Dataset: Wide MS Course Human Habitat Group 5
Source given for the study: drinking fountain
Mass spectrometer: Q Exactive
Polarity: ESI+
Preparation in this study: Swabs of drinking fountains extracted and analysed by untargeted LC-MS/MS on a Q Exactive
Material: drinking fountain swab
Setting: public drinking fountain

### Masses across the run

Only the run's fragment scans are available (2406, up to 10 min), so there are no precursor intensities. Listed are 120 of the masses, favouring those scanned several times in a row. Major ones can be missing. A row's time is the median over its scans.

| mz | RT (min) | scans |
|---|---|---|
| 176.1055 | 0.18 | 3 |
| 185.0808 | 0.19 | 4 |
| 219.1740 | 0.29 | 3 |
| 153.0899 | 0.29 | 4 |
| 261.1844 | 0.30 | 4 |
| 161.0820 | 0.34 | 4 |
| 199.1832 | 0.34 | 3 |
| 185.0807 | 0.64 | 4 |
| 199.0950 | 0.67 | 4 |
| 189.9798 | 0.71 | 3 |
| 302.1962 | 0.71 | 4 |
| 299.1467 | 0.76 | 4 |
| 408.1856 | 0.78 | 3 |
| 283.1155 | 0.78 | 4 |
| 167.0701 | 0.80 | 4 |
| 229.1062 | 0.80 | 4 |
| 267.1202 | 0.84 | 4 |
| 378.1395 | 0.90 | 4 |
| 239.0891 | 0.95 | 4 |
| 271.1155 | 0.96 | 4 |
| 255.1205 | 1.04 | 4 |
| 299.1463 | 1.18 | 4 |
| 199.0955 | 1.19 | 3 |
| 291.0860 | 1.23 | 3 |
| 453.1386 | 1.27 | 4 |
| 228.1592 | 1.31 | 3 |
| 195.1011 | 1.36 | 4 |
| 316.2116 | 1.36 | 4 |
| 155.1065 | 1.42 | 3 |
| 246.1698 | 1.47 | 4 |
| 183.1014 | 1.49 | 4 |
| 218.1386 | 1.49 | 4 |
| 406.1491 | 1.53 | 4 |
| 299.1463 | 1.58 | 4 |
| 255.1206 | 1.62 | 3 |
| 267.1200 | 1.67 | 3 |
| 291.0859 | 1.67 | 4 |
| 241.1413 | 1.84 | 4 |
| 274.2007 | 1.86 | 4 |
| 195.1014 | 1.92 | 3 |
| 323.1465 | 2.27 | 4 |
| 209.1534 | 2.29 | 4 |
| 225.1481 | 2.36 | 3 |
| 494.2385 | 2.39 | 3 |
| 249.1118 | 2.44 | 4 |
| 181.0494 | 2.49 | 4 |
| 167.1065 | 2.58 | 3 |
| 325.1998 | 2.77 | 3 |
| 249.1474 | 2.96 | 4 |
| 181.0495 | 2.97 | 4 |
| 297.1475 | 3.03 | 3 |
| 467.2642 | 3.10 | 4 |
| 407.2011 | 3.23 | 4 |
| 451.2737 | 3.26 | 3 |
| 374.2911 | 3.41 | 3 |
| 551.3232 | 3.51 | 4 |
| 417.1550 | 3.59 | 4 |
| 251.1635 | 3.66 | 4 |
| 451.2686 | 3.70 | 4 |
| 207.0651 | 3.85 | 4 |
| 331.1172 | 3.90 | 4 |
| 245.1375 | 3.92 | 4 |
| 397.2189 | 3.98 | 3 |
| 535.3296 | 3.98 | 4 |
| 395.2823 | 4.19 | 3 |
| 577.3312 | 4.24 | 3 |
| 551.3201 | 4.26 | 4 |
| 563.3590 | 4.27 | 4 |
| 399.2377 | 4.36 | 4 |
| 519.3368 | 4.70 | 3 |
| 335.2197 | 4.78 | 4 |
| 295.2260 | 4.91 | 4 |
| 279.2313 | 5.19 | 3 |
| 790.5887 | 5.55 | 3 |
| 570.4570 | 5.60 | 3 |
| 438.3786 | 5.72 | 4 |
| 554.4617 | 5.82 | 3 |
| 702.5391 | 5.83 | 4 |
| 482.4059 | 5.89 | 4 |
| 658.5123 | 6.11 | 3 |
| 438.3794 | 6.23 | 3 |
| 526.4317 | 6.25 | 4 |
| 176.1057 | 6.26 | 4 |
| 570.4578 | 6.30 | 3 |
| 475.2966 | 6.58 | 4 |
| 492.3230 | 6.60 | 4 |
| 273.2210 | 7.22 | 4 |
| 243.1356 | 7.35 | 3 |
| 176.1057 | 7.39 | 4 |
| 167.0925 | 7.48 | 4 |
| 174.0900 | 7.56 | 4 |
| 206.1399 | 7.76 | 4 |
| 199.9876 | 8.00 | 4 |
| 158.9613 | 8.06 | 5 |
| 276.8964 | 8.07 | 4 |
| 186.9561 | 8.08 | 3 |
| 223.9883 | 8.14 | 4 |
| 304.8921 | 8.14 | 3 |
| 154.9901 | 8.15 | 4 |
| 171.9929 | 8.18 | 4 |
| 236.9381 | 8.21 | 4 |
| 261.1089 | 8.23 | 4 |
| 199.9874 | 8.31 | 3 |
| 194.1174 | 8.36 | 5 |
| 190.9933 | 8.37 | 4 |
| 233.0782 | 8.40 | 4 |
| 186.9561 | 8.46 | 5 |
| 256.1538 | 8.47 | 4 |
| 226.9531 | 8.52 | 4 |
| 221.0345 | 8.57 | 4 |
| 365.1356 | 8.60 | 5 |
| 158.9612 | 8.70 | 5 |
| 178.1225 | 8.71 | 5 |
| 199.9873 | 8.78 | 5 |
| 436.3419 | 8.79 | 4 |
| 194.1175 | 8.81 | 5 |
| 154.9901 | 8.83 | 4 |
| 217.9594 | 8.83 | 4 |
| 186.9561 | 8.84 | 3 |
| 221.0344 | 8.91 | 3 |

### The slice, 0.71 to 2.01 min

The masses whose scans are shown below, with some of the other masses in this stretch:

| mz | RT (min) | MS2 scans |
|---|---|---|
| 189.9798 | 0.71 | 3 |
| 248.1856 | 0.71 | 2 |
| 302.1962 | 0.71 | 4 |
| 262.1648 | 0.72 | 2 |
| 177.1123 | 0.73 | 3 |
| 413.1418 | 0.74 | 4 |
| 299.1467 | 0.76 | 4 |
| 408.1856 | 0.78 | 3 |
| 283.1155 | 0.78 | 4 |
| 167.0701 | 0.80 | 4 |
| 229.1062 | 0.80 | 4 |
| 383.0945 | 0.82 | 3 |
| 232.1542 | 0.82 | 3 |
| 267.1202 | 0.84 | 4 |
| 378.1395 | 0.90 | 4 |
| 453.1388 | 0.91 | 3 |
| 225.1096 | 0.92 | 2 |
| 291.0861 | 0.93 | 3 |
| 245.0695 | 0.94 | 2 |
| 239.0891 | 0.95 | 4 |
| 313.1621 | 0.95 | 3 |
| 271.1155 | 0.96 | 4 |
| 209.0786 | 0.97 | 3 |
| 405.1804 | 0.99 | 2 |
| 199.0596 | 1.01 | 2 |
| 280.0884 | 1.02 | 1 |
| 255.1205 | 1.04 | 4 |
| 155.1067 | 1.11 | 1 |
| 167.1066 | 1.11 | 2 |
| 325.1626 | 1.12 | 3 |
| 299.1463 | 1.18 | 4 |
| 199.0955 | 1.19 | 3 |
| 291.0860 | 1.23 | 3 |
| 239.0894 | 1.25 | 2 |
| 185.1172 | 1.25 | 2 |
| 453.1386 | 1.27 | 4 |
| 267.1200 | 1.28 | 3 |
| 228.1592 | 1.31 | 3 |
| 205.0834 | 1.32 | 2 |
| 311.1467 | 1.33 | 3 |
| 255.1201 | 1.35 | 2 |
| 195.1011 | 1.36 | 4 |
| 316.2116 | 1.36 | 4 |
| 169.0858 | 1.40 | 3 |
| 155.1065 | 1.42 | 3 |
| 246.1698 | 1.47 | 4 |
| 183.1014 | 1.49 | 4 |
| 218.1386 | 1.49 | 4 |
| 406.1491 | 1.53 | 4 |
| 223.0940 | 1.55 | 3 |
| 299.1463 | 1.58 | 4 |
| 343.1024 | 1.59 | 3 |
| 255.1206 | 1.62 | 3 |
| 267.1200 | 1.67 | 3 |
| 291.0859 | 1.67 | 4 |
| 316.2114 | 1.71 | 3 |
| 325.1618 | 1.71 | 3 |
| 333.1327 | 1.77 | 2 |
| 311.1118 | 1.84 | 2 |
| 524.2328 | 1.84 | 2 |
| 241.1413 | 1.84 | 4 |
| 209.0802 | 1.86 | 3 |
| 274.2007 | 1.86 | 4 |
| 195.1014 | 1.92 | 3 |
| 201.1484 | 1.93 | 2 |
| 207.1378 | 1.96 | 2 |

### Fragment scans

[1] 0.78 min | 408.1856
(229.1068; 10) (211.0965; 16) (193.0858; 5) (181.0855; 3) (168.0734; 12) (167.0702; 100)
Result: [M+NH4]+ of C17H26O10; a weak lead is COc1cc(CC(O)CO)cc(OC)c1OC1OC(CO)C(O)C(O)C1O or something close to it. Confidence 0.53.
Peak formulas, by exact mass: 167.0702 C9H11O3+ | 193.0858 C11H13O3+ | 211.0965 C11H15O4+ | 229.1068 C11H17O5+

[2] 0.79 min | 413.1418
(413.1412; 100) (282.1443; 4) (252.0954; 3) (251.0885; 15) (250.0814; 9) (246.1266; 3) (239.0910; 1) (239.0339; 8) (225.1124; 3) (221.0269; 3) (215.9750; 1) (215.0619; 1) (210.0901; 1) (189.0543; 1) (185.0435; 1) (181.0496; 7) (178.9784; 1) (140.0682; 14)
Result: Elutes with scan 1, and together they fit one molecule, C17H26O10, as [M+NH4]+ there and [M+Na]+ here. That would make the ion C17H26NaO10+.
Peak formulas, by exact mass: 181.0496 C9H9O4+ | 185.0435 C8H9O5+ | 189.0543 C11H9O3+ | 221.0269 C5H10NaO8+ | 225.1124 C12H17O4+ | 239.0910 C12H15O5+ | 250.0814 C11H15NaO5+• | 251.0885 C11H16NaO5+ | 413.1412 C17H26NaO10+ precursor
Chance of each structure for C17H26O10 [M+Na]+: COc1cc(CC(O)CO)cc(OC)c1OC1OC(CO)C(O)C(O)C1O (0.48) | none of these (0.52)

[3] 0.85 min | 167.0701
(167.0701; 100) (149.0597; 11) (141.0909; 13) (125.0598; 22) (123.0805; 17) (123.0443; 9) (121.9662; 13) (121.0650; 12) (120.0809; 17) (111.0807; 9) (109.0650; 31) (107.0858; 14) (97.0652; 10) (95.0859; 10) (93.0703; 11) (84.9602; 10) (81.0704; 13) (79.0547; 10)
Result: Precursor ion composition C9H11O3+; no structure assigned.
Peak formulas, by exact mass: 79.0547 C6H7+ (C3H4O3 lost) | 81.0704 C6H9+ (C3H2O3 lost) | 93.0703 C7H9+ (C2H2O3 lost) | 95.0859 C7H11+ (C2O3 lost) | 97.0652 C6H9O+ (C3H2O2 lost) | 109.0650 C7H9O+ (C2H2O2 lost) | 111.0807 C7H11O+ (C2O2 lost) | 121.0650 C8H9O+ (CH2O2 lost) | 123.0443 C7H7O2+ (C2H4O lost) | 125.0598 C7H9O2+ (C2H2O lost) | 149.0597 C9H9O2+ (H2O lost) | 167.0701 C9H11O3+ precursor

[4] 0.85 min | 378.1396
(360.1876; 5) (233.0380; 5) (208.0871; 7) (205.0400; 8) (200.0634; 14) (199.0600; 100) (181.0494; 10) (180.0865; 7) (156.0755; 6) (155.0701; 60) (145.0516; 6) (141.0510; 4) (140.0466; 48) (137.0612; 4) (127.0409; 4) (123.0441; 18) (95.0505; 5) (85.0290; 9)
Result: [M+NH4]+ of C15H20O10: Glucosyringic acid, COc1cc(C(=O)O)cc(OC)c1OC1OC(CO)C(O)C(O)C1O, or an isomer much like it. Confidence 0.93.
Peak formulas, by exact mass: 85.0290 C4H5O2+ | 123.0441 C7H7O2+ | 140.0466 C7H8O3+• | 155.0701 C8H11O3+ | 180.0865 C6H14NO5+ | 181.0494 C9H9O4+ | 199.0600 C9H11O5+
Chance of each structure for C15H20O10 [M+NH4]+: Glucosyringic acid, COc1cc(C(=O)O)cc(OC)c1OC1OC(CO)C(O)C(O)C1O (0.40) | Benzoic acid + 1O, 2MeO, O-Hex, COc1cc(C(=O)OC2OC(CO)C(O)C(O)C2O)cc(OC)c1O (0.12) | none of these (0.48)

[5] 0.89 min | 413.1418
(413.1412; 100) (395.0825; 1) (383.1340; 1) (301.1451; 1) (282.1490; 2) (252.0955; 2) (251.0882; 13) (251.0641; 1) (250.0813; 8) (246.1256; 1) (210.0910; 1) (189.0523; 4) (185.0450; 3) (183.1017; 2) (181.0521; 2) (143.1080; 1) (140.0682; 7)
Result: Elutes with scan 1, and together they fit one molecule, C17H26O10, as [M+NH4]+ there and [M+Na]+ here. The ion is then C17H26NaO10+.
Peak formulas, by exact mass: 183.1017 C10H15O3+ | 185.0450 C8H9O5+ | 189.0523 C9H10NaO3+ | 250.0813 C11H15NaO5+• | 251.0882 C11H16NaO5+ | 413.1412 C17H26NaO10+ precursor
Chance of each structure for C17H26O10 [M+Na]+: COc1cc(CC(O)CO)cc(OC)c1OC1OC(CO)C(O)C(O)C1O (0.48) | none of these (0.52)

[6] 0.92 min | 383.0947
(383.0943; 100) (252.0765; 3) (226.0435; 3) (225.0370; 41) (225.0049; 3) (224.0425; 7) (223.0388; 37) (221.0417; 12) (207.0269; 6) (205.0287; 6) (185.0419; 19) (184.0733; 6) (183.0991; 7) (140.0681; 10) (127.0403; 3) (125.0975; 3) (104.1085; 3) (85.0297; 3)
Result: Elutes with scan 4, and the two masses fit one molecule, C15H20O10, as [M+NH4]+ there and [M+Na]+ here. So this ion is probably C15H20NaO10+.
Peak formulas, by exact mass: 183.0991 C8H16NaO3+ | 185.0419 C6H10NaO5+ | 207.0269 C8H8NaO5+ | 221.0417 C9H10NaO5+ | 225.0370 C8H10NaO6+ | 383.0943 C15H20NaO10+ precursor

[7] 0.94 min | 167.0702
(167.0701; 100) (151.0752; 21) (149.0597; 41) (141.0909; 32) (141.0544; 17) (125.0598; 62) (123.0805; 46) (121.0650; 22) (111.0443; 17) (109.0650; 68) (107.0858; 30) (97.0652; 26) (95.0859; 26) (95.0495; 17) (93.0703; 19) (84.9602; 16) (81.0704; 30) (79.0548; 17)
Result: Formula only (level 4): ion C9H11O3+; adduct uncertain.
Peak formulas, by exact mass: 79.0548 C6H7+ (C3H4O3 lost) | 81.0704 C6H9+ (C3H2O3 lost) | 93.0703 C7H9+ (C2H2O3 lost) | 95.0495 C6H7O+ (C3H4O2 lost) | 95.0859 C7H11+ (C2O3 lost) | 97.0652 C6H9O+ (C3H2O2 lost) | 109.0650 C7H9O+ (C2H2O2 lost) | 111.0443 C6H7O2+ (C3H4O lost) | 121.0650 C8H9O+ (CH2O2 lost) | 125.0598 C7H9O2+ (C2H2O lost) | 141.0544 C7H9O3+ (C2H2 lost) | 149.0597 C9H9O2+ (H2O lost) | 167.0701 C9H11O3+ precursor

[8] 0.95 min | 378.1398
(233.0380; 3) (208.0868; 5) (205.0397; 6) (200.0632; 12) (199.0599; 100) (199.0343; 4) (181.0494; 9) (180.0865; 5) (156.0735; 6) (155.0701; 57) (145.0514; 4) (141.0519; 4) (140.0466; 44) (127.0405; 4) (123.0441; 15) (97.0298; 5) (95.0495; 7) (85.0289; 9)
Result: [M+NH4]+ of C15H20O10: Glucosyringic acid, COc1cc(C(=O)O)cc(OC)c1OC1OC(CO)C(O)C(O)C1O, or an isomer much like it. Confidence 0.94.
Peak formulas, by exact mass: 85.0289 C4H5O2+ | 95.0495 C6H7O+ | 123.0441 C7H7O2+ | 140.0466 C7H8O3+• | 155.0701 C8H11O3+ | 180.0865 C6H14NO5+ | 181.0494 C9H9O4+ | 199.0599 C9H11O5+
Chance of each structure for C15H20O10 [M+NH4]+: Glucosyringic acid, COc1cc(C(=O)O)cc(OC)c1OC1OC(CO)C(O)C(O)C1O (0.40) | Benzoic acid + 1O, 2MeO, O-Hex, COc1cc(C(=O)OC2OC(CO)C(O)C(O)C2O)cc(OC)c1O (0.12) | none of these (0.48)

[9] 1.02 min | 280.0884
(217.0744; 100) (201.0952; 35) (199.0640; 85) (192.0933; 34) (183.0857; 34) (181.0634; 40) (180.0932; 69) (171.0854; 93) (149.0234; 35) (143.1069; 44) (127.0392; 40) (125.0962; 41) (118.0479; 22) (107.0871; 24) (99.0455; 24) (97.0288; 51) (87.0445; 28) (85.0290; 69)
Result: No confident formula. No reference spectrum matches.

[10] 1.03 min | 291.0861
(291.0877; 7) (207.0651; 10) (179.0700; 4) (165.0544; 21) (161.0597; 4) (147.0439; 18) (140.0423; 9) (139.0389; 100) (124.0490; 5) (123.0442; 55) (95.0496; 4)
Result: epicatechin, C15H14O6, [M+H]+, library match (level 2). SMILES Oc1cc(O)c2c(c1)OC(c1ccc(O)c(O)c1)C(O)C2 Ambiguous: 3`,4,4`,5,7-Pentahydroxyflavan (Oc1cc(O)c2c(c1)OC(c1ccc(O)c(O)c1)CC2O) fits too.
Peak formulas, by exact mass: 95.0496 C6H7O+ | 123.0442 C7H7O2+ | 139.0389 C7H7O3+ | 147.0439 C9H7O2+ | 161.0597 C10H9O2+ | 165.0544 C9H9O3+ | 179.0700 C10H11O3+ | 207.0651 C11H11O4+ (C4H4O2 lost) | 291.0877 C15H15O6+ precursor

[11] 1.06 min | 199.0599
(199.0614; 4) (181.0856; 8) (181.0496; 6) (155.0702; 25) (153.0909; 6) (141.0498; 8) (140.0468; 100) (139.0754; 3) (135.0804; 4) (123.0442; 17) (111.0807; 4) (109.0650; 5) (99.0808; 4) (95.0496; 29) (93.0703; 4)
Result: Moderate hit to Syringic acid, COc1cc(C(=O)O)cc(OC)c1O; C9H10O5 as [M+H]+. The formula is firmer than the structure.
Peak formulas, by exact mass: 95.0496 C6H7O+ | 123.0442 C7H7O2+ (C2H4O3 lost) | 140.0468 C7H8O3+• | 155.0702 C8H11O3+ (CO2 lost) | 181.0496 C9H9O4+ (H2O lost) | 199.0614 C9H11O5+ precursor

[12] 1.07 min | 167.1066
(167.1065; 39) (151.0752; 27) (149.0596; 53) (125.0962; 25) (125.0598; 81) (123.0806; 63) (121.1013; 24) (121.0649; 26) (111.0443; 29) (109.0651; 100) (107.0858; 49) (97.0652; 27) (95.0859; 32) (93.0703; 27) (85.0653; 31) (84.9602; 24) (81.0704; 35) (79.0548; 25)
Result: Ion formula C10H15O2+; adduct and structure open. Confidence 1.00.
Peak formulas, by exact mass: 79.0548 C6H7+ (C4H8O2 lost) | 81.0704 C6H9+ (C4H6O2 lost) | 85.0653 C5H9O+ (C5H6O lost) | 93.0703 C7H9+ (C3H6O2 lost) | 95.0859 C7H11+ (C3H4O2 lost) | 97.0652 C6H9O+ (C4H6O lost) | 107.0858 C8H11+ (C2H4O2 lost) | 109.0651 C7H9O+ (C3H6O lost) | 111.0443 C6H7O2+ (C4H8 lost) | 121.0649 C8H9O+ (C2H6O lost) | 125.0598 C7H9O2+ (C3H6 lost) | 151.0752 C9H11O2+ (CH4 lost) | 167.1065 C10H15O2+ precursor

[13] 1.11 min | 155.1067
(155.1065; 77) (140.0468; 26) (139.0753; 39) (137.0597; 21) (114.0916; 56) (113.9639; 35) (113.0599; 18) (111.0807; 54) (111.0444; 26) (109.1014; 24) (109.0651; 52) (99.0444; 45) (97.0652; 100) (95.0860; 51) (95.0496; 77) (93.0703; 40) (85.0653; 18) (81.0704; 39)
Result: Likely formula C9H14O2 ([M+H]+, ion C9H15O2+). Confidence 0.99.
Peak formulas, by exact mass: 81.0704 C6H9+ (C3H6O2 lost) | 85.0653 C5H9O+ (C4H6O lost) | 93.0703 C7H9+ (C2H6O2 lost) | 95.0496 C6H7O+ (C3H8O lost) | 95.0860 C7H11+ (C2H4O2 lost) | 97.0652 C6H9O+ (C3H6O lost) | 99.0444 C5H7O2+ (C4H8 lost) | 109.0651 C7H9O+ (C2H6O lost) | 109.1014 C8H13+ (CH2O2 lost) | 111.0444 C6H7O2+ (C3H8 lost) | 111.0807 C7H11O+ (C2H4O lost) | 113.0599 C6H9O2+ (C3H6 lost) | 139.0753 C8H11O2+ (CH4 lost) | 155.1065 C9H15O2+ precursor

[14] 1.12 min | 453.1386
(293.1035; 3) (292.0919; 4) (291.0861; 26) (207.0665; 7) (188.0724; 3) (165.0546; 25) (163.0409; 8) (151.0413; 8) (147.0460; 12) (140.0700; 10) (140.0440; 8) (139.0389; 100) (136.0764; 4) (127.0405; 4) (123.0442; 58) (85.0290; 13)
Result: Likely formula C21H24O11 ([M+H]+, ion C21H25O11+). Confidence 0.98.
Peak formulas, by exact mass: 85.0290 C4H5O2+ | 123.0442 C7H7O2+ | 139.0389 C7H7O3+ | 165.0546 C9H9O3+ | 291.0861 C15H15O6+
Chance of each structure for C21H24O11 [M+H]+: Catechin 7-O-glucopyranoside, OCC1OC(Oc2cc(O)c3c(c2)OC(c2ccc(O)c(O)c2)C(O)C3)C(O)C(O)C1O (0.50) | Catechin-5-O-glucoside, OCC1OC(Oc2cc(O)cc3c2CC(O)C(c2ccc(O)c(O)c2)O3)C(O)C(O)C1O (0.17) | Catechin 4'-O-glucopyranoside, OCC1OC(Oc2ccc(C3Oc4cc(O)cc(O)c4CC3O)cc2O)C(O)C(O)C1O (0.07) | Catechin 3'-glucoside, OCC1OC(Oc2cc(C3Oc4cc(O)cc(O)c4CC3O)ccc2O)C(O)C(O)C1O (0.05) | none of these (0.21)

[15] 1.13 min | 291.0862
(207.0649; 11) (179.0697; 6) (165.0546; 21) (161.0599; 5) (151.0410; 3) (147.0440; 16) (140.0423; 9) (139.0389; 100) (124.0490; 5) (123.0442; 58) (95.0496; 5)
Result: [M+H]+, C15H14O6, Oc1cc(O)c2c(c1)OC(c1ccc(O)c(O)c1)C(O)C2, epicatechin [level 2] Could also be 3`,4,4`,5,7-Pentahydroxyflavan (Oc1cc(O)c2c(c1)OC(c1ccc(O)c(O)c1)CC2O).
Peak formulas, by exact mass: 95.0496 C6H7O+ | 123.0442 C7H7O2+ | 139.0389 C7H7O3+ | 147.0440 C9H7O2+ | 161.0599 C10H9O2+ | 165.0546 C9H9O3+ | 179.0697 C10H11O3+ | 207.0649 C11H11O4+ (C4H4O2 lost)

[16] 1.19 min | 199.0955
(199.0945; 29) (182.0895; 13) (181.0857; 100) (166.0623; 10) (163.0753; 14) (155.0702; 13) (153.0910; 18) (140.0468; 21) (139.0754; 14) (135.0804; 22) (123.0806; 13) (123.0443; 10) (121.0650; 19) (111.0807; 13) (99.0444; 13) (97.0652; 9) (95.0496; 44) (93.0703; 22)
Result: Ion formula C10H15O4+; adduct and structure open. Confidence 1.00.
Peak formulas, by exact mass: 93.0703 C7H9+ | 95.0496 C6H7O+ | 97.0652 C6H9O+ | 99.0444 C5H7O2+ | 111.0807 C7H11O+ (C3H4O3 lost) | 121.0650 C8H9O+ (C2H6O3 lost) | 123.0443 C7H7O2+ (C3H8O2 lost) | 139.0754 C8H11O2+ (C2H4O2 lost) | 140.0468 C7H8O3+• | 155.0702 C8H11O3+ (C2H4O lost) | 163.0753 C10H11O2+ (2 H2O lost) | 181.0857 C10H13O3+ (H2O lost) | 199.0945 C10H15O4+ precursor

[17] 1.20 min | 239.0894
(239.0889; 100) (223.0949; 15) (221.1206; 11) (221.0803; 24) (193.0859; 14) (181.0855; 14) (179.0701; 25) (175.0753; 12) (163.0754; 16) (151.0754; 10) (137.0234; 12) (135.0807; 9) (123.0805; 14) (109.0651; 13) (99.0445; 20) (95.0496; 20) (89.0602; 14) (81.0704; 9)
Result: Ion formula C10H16NaO5+; adduct and structure open. Another ion of the same compound would help confirm this. Confidence 0.93.
Peak formulas, by exact mass: 81.0704 C6H9+ | 89.0602 C4H9O2+ | 95.0496 C6H7O+ | 99.0445 C5H7O2+ | 109.0651 C7H9O+ | 137.0234 C7H5O3+ | 151.0754 C9H11O2+ | 163.0754 C10H11O2+ | 179.0701 C10H11O3+ | 181.0855 C10H13O3+ | 239.0889 C10H16NaO5+ precursor

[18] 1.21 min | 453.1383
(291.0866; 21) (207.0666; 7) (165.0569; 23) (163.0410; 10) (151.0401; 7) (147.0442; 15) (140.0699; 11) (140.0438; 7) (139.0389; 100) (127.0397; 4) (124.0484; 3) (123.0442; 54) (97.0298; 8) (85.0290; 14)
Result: Likely formula C21H24O11 ([M+H]+, ion C21H25O11+). Confidence 0.98.
Peak formulas, by exact mass: 85.0290 C4H5O2+ | 123.0442 C7H7O2+ | 139.0389 C7H7O3+ | 147.0442 C9H7O2+ | 291.0866 C15H15O6+
Chance of each structure for C21H24O11 [M+H]+: Catechin 7-O-glucopyranoside, OCC1OC(Oc2cc(O)c3c(c2)OC(c2ccc(O)c(O)c2)C(O)C3)C(O)C(O)C1O (0.50) | Catechin-5-O-glucoside, OCC1OC(Oc2cc(O)cc3c2CC(O)C(c2ccc(O)c(O)c2)O3)C(O)C(O)C1O (0.17) | Catechin 4'-O-glucopyranoside, OCC1OC(Oc2ccc(C3Oc4cc(O)cc(O)c4CC3O)cc2O)C(O)C(O)C1O (0.07) | Catechin 3'-glucoside, OCC1OC(Oc2cc(C3Oc4cc(O)cc(O)c4CC3O)ccc2O)C(O)C(O)C1O (0.05) | none of these (0.21)

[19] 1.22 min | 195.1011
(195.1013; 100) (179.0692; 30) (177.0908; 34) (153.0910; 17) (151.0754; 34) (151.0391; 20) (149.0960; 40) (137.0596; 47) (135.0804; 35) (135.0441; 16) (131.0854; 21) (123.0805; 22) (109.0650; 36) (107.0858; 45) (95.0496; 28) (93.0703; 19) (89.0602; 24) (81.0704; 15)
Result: Ion formula C11H15O3+; adduct and structure open. Confidence 1.00.
Peak formulas, by exact mass: 81.0704 C6H9+ | 93.0703 C7H9+ | 95.0496 C6H7O+ | 107.0858 C8H11+ (C3H4O3 lost) | 109.0650 C7H9O+ (C4H6O2 lost) | 131.0854 C10H11+ (CH2O2 + H2O lost) | 135.0441 C8H7O2+ (C3H8O lost) | 137.0596 C8H9O2+ (C3H6O lost) | 151.0391 C8H7O3+ (C3H8 lost) | 151.0754 C9H11O2+ (C2H4O lost) | 177.0908 C11H13O2+ (H2O lost) | 195.1013 C11H15O3+ precursor

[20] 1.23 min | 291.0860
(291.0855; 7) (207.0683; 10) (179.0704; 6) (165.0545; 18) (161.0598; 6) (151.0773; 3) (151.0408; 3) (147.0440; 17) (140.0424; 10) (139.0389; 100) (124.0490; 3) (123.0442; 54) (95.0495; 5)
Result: C15H14O6, seen as [M+H]+. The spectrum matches epicatechin, Oc1cc(O)c2c(c1)OC(c1ccc(O)c(O)c1)C(O)C2 (MSI level 2). Alternative with the same formula: 3`,4,4`,5,7-Pentahydroxyflavan (Oc1cc(O)c2c(c1)OC(c1ccc(O)c(O)c1)CC2O).
Peak formulas, by exact mass: 95.0495 C6H7O+ | 123.0442 C7H7O2+ | 139.0389 C7H7O3+ | 147.0440 C9H7O2+ | 161.0598 C10H9O2+ | 165.0545 C9H9O3+ | 179.0704 C10H11O3+ | 291.0855 C15H15O6+ precursor

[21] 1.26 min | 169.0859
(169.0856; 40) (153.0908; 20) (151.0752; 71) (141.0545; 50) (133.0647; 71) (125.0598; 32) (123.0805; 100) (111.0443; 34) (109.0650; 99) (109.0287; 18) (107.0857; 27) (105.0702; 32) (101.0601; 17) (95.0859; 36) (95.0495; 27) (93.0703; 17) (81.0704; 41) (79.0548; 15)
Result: Ion formula C9H13O3+; adduct and structure open. Confidence 1.00.
Peak formulas, by exact mass: 79.0548 C6H7+ (C3H6O3 lost) | 81.0704 C6H9+ (C3H4O3 lost) | 93.0703 C7H9+ (C2H4O3 lost) | 95.0495 C6H7O+ (C3H6O2 lost) | 95.0859 C7H11+ (C2H2O3 lost) | 101.0601 C5H9O2+ (C4H4O lost) | 105.0702 C8H9+ (CH2O2 + H2O lost) | 107.0857 C8H11+ (CH2O3 lost) | 109.0287 C6H5O2+ (C3H8O lost) | 109.0650 C7H9O+ (C2H4O2 lost) | 111.0443 C6H7O2+ (C3H6O lost) | 125.0598 C7H9O2+ (C2H4O lost) | 133.0647 C9H9O+ (2 H2O lost) | 141.0545 C7H9O3+ (C2H4 lost) | 151.0752 C9H11O2+ (H2O lost) | 169.0856 C9H13O3+ precursor

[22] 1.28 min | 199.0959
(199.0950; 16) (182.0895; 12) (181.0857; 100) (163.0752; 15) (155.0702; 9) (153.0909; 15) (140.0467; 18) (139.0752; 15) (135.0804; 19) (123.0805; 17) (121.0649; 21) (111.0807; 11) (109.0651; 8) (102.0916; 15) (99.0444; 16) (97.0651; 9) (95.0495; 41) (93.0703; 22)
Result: Ion formula C10H15O4+; adduct and structure open. Confidence 1.00.
Peak formulas, by exact mass: 93.0703 C7H9+ | 95.0495 C6H7O+ | 97.0651 C6H9O+ | 99.0444 C5H7O2+ | 109.0651 C7H9O+ (C3H6O3 lost) | 111.0807 C7H11O+ (C3H4O3 lost) | 121.0649 C8H9O+ (C2H6O3 lost) | 139.0752 C8H11O2+ (C2H4O2 lost) | 140.0467 C7H8O3+• | 155.0702 C8H11O3+ (C2H4O lost) | 163.0752 C10H11O2+ (2 H2O lost) | 181.0857 C10H13O3+ (H2O lost) | 199.0950 C10H15O4+ precursor

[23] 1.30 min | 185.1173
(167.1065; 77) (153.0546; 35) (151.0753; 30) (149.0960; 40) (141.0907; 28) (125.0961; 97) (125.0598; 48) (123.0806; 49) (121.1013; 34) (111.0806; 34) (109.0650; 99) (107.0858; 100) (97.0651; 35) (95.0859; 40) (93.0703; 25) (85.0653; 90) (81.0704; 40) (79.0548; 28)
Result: Ion formula C10H17O3+; adduct and structure open. Confidence 0.99.
Peak formulas, by exact mass: 79.0548 C6H7+ | 81.0704 C6H9+ | 85.0653 C5H9O+ | 93.0703 C7H9+ (C3H8O3 lost) | 95.0859 C7H11+ (C3H6O3 lost) | 97.0651 C6H9O+ (C4H8O2 lost) | 107.0858 C8H11+ (C2H6O3 lost) | 109.0650 C7H9O+ (C3H8O2 lost) | 111.0806 C7H11O+ (C3H6O2 lost) | 125.0598 C7H9O2+ (C3H8O lost) | 141.0907 C8H13O2+ (C2H4O lost) | 151.0753 C9H11O2+ | 167.1065 C10H15O2+ (H2O lost)

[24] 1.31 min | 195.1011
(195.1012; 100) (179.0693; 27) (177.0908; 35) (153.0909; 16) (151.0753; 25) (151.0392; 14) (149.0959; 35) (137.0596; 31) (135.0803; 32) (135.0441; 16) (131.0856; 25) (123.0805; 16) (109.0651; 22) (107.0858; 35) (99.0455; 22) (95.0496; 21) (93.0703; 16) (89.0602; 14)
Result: Ion formula C11H15O3+; adduct and structure open. Confidence 1.00.
Peak formulas, by exact mass: 93.0703 C7H9+ | 95.0496 C6H7O+ | 107.0858 C8H11+ (C3H4O3 lost) | 109.0651 C7H9O+ (C4H6O2 lost) | 131.0856 C10H11+ (CH2O2 + H2O lost) | 135.0441 C8H7O2+ (C3H8O lost) | 137.0596 C8H9O2+ (C3H6O lost) | 151.0392 C8H7O3+ (C3H8 lost) | 151.0753 C9H11O2+ (C2H4O lost) | 177.0908 C11H13O2+ (H2O lost) | 179.0693 C10H11O3+ (CH4 lost) | 195.1012 C11H15O3+ precursor

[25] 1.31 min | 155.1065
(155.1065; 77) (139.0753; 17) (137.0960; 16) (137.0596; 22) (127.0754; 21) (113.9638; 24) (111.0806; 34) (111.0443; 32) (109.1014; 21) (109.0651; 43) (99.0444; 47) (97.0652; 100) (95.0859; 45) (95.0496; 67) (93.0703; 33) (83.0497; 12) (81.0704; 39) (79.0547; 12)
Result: Ion formula C9H15O2+; adduct and structure open. Confidence 1.00.
Peak formulas, by exact mass: 79.0547 C6H7+ (C3H8O2 lost) | 81.0704 C6H9+ (C3H6O2 lost) | 83.0497 C5H7O+ (C4H8O lost) | 93.0703 C7H9+ (C2H6O2 lost) | 95.0496 C6H7O+ (C3H8O lost) | 95.0859 C7H11+ (C2H4O2 lost) | 97.0652 C6H9O+ (C3H6O lost) | 99.0444 C5H7O2+ (C4H8 lost) | 109.0651 C7H9O+ (C2H6O lost) | 109.1014 C8H13+ (CH2O2 lost) | 111.0443 C6H7O2+ (C3H8 lost) | 111.0806 C7H11O+ (C2H4O lost) | 127.0754 C7H11O2+ (C2H4 lost) | 137.0960 C9H13O+ (H2O lost) | 139.0753 C8H11O2+ (CH4 lost) | 155.1065 C9H15O2+ precursor

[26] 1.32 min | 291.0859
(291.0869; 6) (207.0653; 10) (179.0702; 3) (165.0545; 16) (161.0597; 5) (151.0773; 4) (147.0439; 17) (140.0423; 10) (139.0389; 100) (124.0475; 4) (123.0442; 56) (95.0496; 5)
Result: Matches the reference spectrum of epicatechin. Formula C15H14O6, ion [M+H]+, structure Oc1cc(O)c2c(c1)OC(c1ccc(O)c(O)c1)C(O)C2. The spectrum does not separate it from 3`,4,4`,5,7-Pentahydroxyflavan (Oc1cc(O)c2c(c1)OC(c1ccc(O)c(O)c1)CC2O).
Peak formulas, by exact mass: 95.0496 C6H7O+ | 123.0442 C7H7O2+ | 139.0389 C7H7O3+ | 147.0439 C9H7O2+ | 161.0597 C10H9O2+ | 165.0545 C9H9O3+ | 179.0702 C10H11O3+ | 207.0653 C11H11O4+ (C4H4O2 lost) | 291.0869 C15H15O6+ precursor

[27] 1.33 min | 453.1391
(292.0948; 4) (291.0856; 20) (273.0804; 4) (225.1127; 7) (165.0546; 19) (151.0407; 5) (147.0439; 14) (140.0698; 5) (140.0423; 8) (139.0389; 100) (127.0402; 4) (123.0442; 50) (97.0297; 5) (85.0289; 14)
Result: Likely formula C21H24O11 ([M+H]+, ion C21H25O11+). Confidence 0.99.
Peak formulas, by exact mass: 85.0289 C4H5O2+ | 123.0442 C7H7O2+ | 139.0389 C7H7O3+ | 147.0439 C9H7O2+ | 165.0546 C9H9O3+ | 225.1127 C12H17O4+ | 273.0804 C8H17O10+ | 291.0856 C15H15O6+
Chance of each structure for C21H24O11 [M+H]+: Catechin 7-O-glucopyranoside, OCC1OC(Oc2cc(O)c3c(c2)OC(c2ccc(O)c(O)c2)C(O)C3)C(O)C(O)C1O (0.50) | Catechin-5-O-glucoside, OCC1OC(Oc2cc(O)cc3c2CC(O)C(c2ccc(O)c(O)c2)O3)C(O)C(O)C1O (0.17) | Catechin 4'-O-glucopyranoside, OCC1OC(Oc2ccc(C3Oc4cc(O)cc(O)c4CC3O)cc2O)C(O)C(O)C1O (0.07) | Catechin 3'-glucoside, OCC1OC(Oc2cc(C3Oc4cc(O)cc(O)c4CC3O)ccc2O)C(O)C(O)C1O (0.05) | none of these (0.21)

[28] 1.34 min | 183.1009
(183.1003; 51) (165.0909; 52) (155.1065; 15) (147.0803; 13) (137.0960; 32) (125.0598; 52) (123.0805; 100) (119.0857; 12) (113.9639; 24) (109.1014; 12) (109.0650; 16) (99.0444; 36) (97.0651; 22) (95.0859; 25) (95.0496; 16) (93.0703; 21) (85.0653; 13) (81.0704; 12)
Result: Ion formula C10H15O3+; adduct and structure open. Confidence 1.00.
Peak formulas, by exact mass: 81.0704 C6H9+ | 85.0653 C5H9O+ (C5H6O2 lost) | 93.0703 C7H9+ (C3H6O3 lost) | 95.0496 C6H7O+ (C4H8O2 lost) | 95.0859 C7H11+ (C3H4O3 lost) | 97.0651 C6H9O+ (C4H6O2 lost) | 99.0444 C5H7O2+ (C5H8O lost) | 109.0650 C7H9O+ (C3H6O2 lost) | 109.1014 C8H13+ (C2H2O3 lost) | 119.0857 C9H11+ (CH2O2 + H2O lost) | 125.0598 C7H9O2+ (C3H6O lost) | 137.0960 C9H13O+ (CH2O2 lost) | 147.0803 C10H11O+ (2 H2O lost) | 155.1065 C9H15O2+ (CO lost) | 165.0909 C10H13O2+ (H2O lost) | 183.1003 C10H15O3+ precursor

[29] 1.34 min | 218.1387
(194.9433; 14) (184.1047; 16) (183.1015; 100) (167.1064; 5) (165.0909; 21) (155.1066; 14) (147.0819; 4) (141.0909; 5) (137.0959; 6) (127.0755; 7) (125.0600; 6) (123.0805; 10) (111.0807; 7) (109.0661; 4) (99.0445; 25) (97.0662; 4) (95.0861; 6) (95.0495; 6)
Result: Likely formula C10H16O4 ([M+NH4]+, ion C10H20NO4+). Confidence 0.98.
Peak formulas, by exact mass: 95.0495 C6H7O+ | 95.0861 C7H11+ | 99.0445 C5H7O2+ | 111.0807 C7H11O+ | 125.0600 C7H9O2+ | 127.0755 C7H11O2+ (C3H9NO2 lost) | 137.0959 C9H13O+ | 141.0909 C8H13O2+ (C2H7NO2 lost) | 155.1066 C9H15O2+ (CH5NO2 lost) | 165.0909 C10H13O2+ (2 H2O + NH3 lost) | 183.1015 C10H15O3+ (H2O + NH3 lost)
Chance of each structure for C10H16O4 [M+NH4]+: 6,9-dioxo-decanoic acid, CC(=O)CCC(=O)CCCCC(=O)O (0.17) | none of these (0.83)

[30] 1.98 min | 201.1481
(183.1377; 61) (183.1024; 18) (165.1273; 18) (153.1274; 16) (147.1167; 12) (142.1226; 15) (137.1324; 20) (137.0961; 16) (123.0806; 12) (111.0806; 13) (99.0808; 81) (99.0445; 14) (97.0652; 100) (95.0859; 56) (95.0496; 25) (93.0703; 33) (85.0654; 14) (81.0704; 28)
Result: Mass differences fit H2O to 183.1377, 2 H2O to 165.1273, 3 H2O to 147.1167, CH2O2 + H2O to 137.1324. By mass alone: 153.1274 C10H17O+, 142.1226 C8H16NO+, 137.1324 C10H17+, 111.0806 C7H11O+, 99.0808 C6H11O+, 99.0445 C5H7O2+, 97.0652 C6H9O+, 95.0859 C7H11+, 85.0654 C5H9O+, 81.0704 C6H9+. No confident formula. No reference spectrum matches.

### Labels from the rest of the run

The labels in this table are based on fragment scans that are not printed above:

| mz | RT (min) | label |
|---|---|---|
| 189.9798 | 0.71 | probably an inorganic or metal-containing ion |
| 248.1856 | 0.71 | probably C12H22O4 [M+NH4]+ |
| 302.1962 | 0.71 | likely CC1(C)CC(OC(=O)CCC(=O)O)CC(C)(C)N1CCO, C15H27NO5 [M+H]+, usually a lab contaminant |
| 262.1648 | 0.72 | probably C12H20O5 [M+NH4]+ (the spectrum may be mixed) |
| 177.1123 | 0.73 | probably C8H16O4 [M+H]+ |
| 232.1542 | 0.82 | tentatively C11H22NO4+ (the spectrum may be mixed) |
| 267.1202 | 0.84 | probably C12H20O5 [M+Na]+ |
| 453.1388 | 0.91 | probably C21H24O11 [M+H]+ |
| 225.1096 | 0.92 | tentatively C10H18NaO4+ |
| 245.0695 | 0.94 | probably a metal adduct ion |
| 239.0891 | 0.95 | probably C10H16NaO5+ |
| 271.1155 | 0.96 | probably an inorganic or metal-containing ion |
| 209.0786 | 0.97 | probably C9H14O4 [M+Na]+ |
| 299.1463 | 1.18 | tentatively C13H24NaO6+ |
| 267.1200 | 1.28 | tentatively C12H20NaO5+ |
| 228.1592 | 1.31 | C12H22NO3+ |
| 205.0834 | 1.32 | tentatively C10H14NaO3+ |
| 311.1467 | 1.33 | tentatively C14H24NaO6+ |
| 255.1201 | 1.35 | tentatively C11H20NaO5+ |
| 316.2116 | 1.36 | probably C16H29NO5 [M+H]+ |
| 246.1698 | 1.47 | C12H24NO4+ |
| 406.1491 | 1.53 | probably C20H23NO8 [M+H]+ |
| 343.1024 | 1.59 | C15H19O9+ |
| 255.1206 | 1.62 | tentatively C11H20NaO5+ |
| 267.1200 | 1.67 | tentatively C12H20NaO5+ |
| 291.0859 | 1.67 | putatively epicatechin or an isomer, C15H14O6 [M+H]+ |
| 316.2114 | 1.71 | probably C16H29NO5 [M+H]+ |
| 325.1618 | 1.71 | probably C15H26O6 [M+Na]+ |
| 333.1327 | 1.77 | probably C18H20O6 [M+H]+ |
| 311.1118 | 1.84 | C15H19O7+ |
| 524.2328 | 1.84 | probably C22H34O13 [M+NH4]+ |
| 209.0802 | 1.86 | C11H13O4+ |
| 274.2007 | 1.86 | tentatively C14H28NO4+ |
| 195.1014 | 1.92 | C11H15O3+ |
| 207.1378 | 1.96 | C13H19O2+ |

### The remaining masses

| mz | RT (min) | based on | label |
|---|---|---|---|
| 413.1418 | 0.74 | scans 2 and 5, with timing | probably [M+Na]+ of the molecule that gives 408.1856 (tentatively COc1cc(CC(O)CO)cc(OC)c1OC1OC(CO)C(O)C(O)C1O or an isomer) |
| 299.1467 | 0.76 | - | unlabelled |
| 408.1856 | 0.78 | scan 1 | tentatively COc1cc(CC(O)CO)cc(OC)c1OC1OC(CO)C(O)C(O)C1O or an isomer, C17H26O10 [M+NH4]+ |
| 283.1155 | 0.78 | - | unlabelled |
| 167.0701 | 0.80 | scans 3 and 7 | C9H11O3+ |
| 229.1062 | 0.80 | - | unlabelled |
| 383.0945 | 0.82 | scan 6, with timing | probably [M+Na]+ of the molecule that gives 378.1395 (Glucosyringic acid or an isomer) |
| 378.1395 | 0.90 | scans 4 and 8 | Glucosyringic acid or an isomer, C15H20O10 [M+NH4]+ |
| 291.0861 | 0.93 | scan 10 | putatively epicatechin or an isomer, C15H14O6 [M+H]+ |
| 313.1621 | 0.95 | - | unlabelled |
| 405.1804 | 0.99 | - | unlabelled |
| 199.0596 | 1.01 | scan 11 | tentatively Syringic acid or an isomer, C9H10O5 [M+H]+ |
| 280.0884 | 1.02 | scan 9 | unlabelled |
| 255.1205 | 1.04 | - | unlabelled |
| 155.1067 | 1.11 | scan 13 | probably C9H14O2 [M+H]+ |
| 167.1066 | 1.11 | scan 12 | C10H15O2+ |
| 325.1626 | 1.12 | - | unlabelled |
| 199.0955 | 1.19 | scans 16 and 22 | C10H15O4+ |
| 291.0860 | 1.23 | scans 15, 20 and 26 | putatively epicatechin or an isomer, C15H14O6 [M+H]+ |
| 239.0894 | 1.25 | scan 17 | probably C10H16NaO5+ |
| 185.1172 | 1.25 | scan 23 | C10H17O3+ |
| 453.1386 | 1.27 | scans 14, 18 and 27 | probably C21H24O11 [M+H]+ |
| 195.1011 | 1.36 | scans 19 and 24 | C11H15O3+ |
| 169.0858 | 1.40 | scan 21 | C9H13O3+ |
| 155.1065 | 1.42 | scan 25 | C9H15O2+ |
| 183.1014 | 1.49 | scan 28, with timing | probably [M+H-H2O]+ of the molecule that gives 218.1386 (C10H16O4) |
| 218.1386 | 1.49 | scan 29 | probably C10H16O4 [M+NH4]+ |
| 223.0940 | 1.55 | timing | probably [M+Na]+ of the molecule that gives 218.1386 (C10H16O4) |
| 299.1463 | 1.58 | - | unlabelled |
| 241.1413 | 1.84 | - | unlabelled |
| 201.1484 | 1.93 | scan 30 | unlabelled |

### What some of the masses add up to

- At 0.78 min, 2 masses probably come from one molecule, tentatively COc1cc(CC(O)CO)cc(OC)c1OC1OC(CO)C(O)C(O)C1O or an isomer (C17H26O10): 408.1856 [M+NH4]+ and 413.1418 [M+Na]+.
- At 0.90 min, 2 masses probably come from one molecule, Glucosyringic acid or an isomer (C15H20O10): 378.1395 [M+NH4]+ and 383.0945 [M+Na]+.
- At 1.49 min, 3 masses probably come from one molecule, C10H16O4: 218.1386 [M+NH4]+, 223.0940 [M+Na]+ and 183.1014 [M+H-H2O]+.